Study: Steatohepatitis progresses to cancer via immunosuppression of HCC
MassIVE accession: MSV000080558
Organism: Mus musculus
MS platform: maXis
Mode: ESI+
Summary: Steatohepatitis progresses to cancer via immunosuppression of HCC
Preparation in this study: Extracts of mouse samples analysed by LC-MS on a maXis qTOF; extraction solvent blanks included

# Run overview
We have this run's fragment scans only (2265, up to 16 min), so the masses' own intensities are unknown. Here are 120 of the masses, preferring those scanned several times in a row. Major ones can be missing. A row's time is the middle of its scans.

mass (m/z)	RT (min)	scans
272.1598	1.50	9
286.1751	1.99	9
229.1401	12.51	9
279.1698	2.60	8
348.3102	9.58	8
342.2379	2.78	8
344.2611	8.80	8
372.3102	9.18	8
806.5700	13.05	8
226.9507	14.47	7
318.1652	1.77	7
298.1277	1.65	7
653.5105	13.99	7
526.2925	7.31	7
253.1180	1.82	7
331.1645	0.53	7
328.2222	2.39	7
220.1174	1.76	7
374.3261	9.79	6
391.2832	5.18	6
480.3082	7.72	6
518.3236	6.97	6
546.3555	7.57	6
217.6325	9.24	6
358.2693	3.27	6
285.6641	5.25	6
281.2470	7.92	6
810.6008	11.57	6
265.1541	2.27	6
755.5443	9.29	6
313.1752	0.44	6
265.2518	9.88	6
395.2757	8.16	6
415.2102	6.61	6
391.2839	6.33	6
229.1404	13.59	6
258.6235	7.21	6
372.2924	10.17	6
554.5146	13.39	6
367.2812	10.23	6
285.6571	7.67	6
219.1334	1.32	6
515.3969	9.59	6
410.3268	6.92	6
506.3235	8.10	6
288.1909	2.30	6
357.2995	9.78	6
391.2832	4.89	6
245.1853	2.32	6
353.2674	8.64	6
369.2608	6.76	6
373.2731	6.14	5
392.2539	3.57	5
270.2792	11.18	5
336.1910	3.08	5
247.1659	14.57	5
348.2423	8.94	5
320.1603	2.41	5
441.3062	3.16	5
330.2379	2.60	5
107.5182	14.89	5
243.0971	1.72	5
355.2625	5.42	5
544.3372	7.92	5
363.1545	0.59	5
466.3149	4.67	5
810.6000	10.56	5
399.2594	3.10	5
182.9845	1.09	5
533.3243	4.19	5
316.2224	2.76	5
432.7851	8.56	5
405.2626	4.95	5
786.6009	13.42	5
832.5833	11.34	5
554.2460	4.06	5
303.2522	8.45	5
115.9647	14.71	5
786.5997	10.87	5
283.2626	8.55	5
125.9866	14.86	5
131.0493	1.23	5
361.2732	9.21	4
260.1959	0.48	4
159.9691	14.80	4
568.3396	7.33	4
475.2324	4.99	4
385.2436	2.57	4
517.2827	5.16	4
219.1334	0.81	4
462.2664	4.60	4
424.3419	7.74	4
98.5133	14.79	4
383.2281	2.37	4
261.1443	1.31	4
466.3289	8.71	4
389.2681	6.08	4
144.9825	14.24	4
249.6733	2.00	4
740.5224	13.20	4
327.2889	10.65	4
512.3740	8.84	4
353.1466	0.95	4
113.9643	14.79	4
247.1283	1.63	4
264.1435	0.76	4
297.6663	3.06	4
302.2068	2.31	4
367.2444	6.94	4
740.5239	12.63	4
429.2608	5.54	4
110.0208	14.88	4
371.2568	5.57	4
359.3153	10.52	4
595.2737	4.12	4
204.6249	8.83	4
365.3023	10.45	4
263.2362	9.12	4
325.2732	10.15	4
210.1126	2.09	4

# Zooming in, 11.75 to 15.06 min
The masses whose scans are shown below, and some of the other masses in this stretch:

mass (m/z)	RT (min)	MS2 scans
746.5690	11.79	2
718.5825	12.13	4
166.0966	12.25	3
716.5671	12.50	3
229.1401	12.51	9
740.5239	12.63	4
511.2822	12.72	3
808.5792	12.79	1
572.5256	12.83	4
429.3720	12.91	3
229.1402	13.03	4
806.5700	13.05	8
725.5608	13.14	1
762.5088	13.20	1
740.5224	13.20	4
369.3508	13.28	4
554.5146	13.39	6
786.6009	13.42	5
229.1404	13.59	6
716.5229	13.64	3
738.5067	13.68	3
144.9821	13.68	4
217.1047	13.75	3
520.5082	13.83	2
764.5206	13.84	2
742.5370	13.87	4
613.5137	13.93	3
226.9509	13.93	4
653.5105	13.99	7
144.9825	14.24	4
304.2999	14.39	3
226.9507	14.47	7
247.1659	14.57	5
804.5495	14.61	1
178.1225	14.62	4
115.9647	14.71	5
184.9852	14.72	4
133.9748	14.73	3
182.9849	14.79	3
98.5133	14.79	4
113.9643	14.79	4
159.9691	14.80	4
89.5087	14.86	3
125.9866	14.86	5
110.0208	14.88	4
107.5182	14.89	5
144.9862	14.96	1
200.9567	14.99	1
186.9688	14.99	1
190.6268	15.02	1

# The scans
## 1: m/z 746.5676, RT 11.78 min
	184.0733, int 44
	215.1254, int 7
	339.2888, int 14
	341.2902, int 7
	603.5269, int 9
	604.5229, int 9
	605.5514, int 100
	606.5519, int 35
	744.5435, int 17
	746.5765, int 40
Ion formula C41H81NO8P+; adduct and structure open. Estimated probability 1.00. Likely class: Glycerophospholipids.
Peak assignments:
- 746.5765 C41H81NO8P+ precursor
- 605.5514 C39H73O4+ (C2H8NO4P lost)
- 339.2888 C21H39O3+
- 184.0733 C5H15NO4P+

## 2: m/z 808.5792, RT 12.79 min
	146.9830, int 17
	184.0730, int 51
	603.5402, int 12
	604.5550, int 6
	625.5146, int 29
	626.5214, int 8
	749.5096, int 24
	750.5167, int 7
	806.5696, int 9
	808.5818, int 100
Precursor loses C3H9N to 749.5096. Formula: undetermined. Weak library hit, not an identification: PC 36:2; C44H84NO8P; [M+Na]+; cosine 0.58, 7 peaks. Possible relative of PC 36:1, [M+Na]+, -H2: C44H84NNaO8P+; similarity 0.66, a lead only.

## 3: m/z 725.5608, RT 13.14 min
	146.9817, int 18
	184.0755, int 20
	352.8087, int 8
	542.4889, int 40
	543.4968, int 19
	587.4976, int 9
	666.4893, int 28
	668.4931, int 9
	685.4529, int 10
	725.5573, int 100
Precursor loses C3H9N to 666.4893. Formula: undetermined. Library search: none.

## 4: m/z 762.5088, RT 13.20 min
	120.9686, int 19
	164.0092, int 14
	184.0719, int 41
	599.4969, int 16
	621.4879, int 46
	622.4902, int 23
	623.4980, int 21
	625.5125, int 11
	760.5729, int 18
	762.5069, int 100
Formula: undetermined. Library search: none.

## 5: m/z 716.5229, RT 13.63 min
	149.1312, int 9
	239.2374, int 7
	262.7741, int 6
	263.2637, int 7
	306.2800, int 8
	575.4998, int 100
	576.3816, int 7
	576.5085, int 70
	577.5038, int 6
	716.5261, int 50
phosphatidylethanolamine; PE 34:2; C39H74NO8P; [M+H]+. Sum composition; the individual chains are not resolved.
Peak assignments:
- 716.5261 C39H75NO8P+ precursor
- 306.2800 C20H36NO+
- 239.2374 C16H31O+

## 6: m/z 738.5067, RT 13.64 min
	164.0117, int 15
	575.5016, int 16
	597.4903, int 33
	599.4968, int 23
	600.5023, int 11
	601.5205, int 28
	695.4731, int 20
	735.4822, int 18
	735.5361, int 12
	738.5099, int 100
Appears at about the same time as scan 5, and together they fit one molecule, C39H74NO8P, as [M+H]+ there and [M+Na]+ here. From this scan alone: The ion is best explained as C41H73NO8P+.
Peak assignments:
- 738.5099 C41H73NO8P+ precursor
- 601.5205 C39H69O4+ (C2H4NO4P lost)
- 597.4903 C39H65O4+ (C2H8NO4P lost)
- 575.5016 C37H67O4+ (C4H6NO4P lost)
- 164.0117 C4H7NO4P+

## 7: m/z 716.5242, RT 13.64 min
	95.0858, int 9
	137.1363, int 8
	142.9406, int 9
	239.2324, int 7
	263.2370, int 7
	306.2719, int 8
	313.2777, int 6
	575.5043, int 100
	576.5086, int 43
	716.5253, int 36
Lipid: PE 34:2 (C39H74NO8P, [M+H]+). Only the total of carbons and double bonds is known.
Peak assignments:
- 716.5253 C39H75NO8P+ precursor
- 575.5043 C37H67O4+ (C2H8NO4P lost)
- 263.2370 C18H31O+
- 95.0858 C7H11+

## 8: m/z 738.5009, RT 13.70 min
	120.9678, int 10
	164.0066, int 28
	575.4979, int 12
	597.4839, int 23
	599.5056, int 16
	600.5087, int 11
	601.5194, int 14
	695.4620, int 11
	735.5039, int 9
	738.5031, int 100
Elutes with scan 5, and the two masses fit one molecule, C39H74NO8P, as [M+H]+ there and [M+Na]+ here. So this ion is probably C39H74NNaO8P+.
Peak assignments:
- 738.5031 C39H74NNaO8P+ precursor
- 695.4620 C37H69NaO8P+ (C2H5N lost)
- 601.5194 C37H70NaO4+ (C2H4NO4P lost)
- 597.4839 C37H66NaO4+ (C2H8NO4P lost)
- 120.9678 C2H2O4P+

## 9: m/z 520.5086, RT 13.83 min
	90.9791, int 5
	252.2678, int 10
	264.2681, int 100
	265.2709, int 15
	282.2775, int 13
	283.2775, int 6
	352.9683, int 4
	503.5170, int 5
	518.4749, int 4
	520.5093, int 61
The fragments point to ceramide: Cer 18:1;O2/16:0, C34H67NO3, [M+H-H2O]+. Double-bond positions are not determined.
Peak assignments:
- 520.5093 C34H66NO2+ precursor
- 264.2681 C18H34N+
- 252.2678 C17H34N+

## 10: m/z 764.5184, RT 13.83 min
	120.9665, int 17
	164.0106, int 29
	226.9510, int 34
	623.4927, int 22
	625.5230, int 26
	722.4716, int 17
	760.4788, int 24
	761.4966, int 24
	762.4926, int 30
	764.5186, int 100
Best ion formula, uncertain: C41H76NNaO8P+.

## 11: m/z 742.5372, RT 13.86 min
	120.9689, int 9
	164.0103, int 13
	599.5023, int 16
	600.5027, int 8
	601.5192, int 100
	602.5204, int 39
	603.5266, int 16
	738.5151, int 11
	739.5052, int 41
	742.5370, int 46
phosphatidylethanolamine; PE 36:3; C41H76NO8P; [M+H]+. Only the total of carbons and double bonds is known.
Peak assignments:
- 742.5370 C41H77NO8P+ precursor
- 601.5192 C39H69O4+ (C2H8NO4P lost)
- 599.5023 C39H67O4+
- 164.0103 C4H7NO4P+
- 120.9689 C2H2O4P+

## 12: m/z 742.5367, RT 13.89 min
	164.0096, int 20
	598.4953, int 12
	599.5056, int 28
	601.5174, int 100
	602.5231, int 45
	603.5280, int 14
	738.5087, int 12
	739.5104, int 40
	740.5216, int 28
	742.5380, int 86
Level 3: PE 36:3 | C41H76NO8P | [M+H]+. Only the total of carbons and double bonds is known.
Peak assignments:
- 742.5380 C41H77NO8P+ precursor
- 601.5174 C39H69O4+ (C2H8NO4P lost)
- 599.5056 C39H67O4+
- 598.4953 C35H69NO4P+ (C6H8O4 lost)

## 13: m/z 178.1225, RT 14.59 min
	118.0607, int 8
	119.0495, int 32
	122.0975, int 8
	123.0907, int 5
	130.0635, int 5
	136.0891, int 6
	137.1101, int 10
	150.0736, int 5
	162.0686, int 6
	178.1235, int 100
C11H16NO+; most likely C11H15NO as [M+H]+. No structure assigned. Estimated probability 0.94.
Peak assignments:
- 178.1235 C11H16NO+ precursor
- 136.0891 C9H12O+•
- 122.0975 C8H12N+ (C3H4O lost)
- 119.0495 C8H7O+ (C3H9N lost)

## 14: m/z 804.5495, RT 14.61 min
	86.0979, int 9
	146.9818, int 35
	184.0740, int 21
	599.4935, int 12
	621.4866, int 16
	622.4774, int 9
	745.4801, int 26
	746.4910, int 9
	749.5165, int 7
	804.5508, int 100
C44H80NNaO8P+; most likely C44H80NO8P as [M+Na]+. No structure assigned. Estimated probability 0.74. Likely class: Glycerophospholipids.
Peak assignments:
- 804.5508 C44H80NNaO8P+ precursor
- 745.4801 C41H71NaO8P+ (C3H9N lost)
- 146.9818 C2H5NaO4P+

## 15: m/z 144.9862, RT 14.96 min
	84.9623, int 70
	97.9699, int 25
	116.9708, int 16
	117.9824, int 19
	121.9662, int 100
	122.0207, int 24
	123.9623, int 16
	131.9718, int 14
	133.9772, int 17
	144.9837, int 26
Reads as inorganic or metal-containing ion. Estimated probability 0.65.

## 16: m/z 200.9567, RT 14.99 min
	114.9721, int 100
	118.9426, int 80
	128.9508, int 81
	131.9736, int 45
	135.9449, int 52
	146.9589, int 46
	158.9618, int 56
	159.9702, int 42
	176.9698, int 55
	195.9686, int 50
Reads as inorganic or metal-containing ion. Estimated probability 0.65.

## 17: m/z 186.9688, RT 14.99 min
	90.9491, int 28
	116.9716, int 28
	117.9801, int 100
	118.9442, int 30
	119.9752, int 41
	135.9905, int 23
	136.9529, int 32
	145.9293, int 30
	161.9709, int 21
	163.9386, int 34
Reads as inorganic or metal-containing ion. Estimated probability 0.65.

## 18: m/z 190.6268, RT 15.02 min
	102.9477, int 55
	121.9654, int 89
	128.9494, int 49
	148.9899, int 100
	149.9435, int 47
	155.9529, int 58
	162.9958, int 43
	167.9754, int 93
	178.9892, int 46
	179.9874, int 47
Reads as inorganic or metal-containing ion. Estimated probability 0.65.

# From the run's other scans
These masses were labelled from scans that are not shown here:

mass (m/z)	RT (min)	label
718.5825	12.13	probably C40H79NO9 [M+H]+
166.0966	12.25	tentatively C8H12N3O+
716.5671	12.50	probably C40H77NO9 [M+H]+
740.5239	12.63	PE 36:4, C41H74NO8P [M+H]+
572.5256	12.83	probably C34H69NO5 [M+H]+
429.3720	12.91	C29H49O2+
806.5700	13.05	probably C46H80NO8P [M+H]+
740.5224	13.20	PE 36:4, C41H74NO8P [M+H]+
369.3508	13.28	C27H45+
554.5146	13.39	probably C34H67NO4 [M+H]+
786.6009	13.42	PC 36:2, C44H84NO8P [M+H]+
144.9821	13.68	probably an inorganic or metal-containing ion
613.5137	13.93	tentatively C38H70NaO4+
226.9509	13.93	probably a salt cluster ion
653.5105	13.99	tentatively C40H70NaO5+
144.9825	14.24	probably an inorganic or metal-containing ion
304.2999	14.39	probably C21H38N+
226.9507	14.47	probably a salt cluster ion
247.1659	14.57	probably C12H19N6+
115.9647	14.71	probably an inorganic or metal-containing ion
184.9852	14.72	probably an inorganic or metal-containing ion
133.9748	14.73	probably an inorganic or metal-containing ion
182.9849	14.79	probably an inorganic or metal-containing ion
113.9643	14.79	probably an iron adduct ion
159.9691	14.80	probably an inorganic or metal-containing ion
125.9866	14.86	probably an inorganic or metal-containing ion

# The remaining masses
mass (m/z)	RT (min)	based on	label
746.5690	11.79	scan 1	C41H81NO8P+
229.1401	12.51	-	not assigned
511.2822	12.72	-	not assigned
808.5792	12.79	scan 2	not assigned
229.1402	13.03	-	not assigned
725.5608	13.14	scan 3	not assigned
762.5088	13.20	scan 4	not assigned
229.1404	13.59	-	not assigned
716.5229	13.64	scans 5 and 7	PE 34:2, C39H74NO8P [M+H]+
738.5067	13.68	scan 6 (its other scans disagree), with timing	C41H73NO8P+, though it may just be [M+Na]+ of the molecule that gives 716.5229 (PE 34:2)
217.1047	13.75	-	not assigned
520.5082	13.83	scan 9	Cer 18:1;O2/16:0, C34H67NO3 [M+H-H2O]+
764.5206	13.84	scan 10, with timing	probably [M+Na]+ of the molecule that gives 742.5370 (PE 36:3)
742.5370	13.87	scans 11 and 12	PE 36:3, C41H76NO8P [M+H]+
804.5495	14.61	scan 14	probably C44H80NO8P [M+Na]+
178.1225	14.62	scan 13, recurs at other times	probably C11H15NO [M+H]+ (perhaps background, or a peak's tail)
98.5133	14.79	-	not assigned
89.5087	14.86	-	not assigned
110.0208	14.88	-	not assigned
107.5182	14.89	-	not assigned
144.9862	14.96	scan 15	probably an inorganic or metal-containing ion
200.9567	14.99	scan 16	probably an inorganic or metal-containing ion
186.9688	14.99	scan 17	probably an inorganic or metal-containing ion
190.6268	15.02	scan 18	probably an inorganic or metal-containing ion

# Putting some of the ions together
- At 13.87 min, 2 masses probably come from one molecule, PE 36:3 (C41H76NO8P): 742.5370 [M+H]+ and 764.5206 [M+Na]+.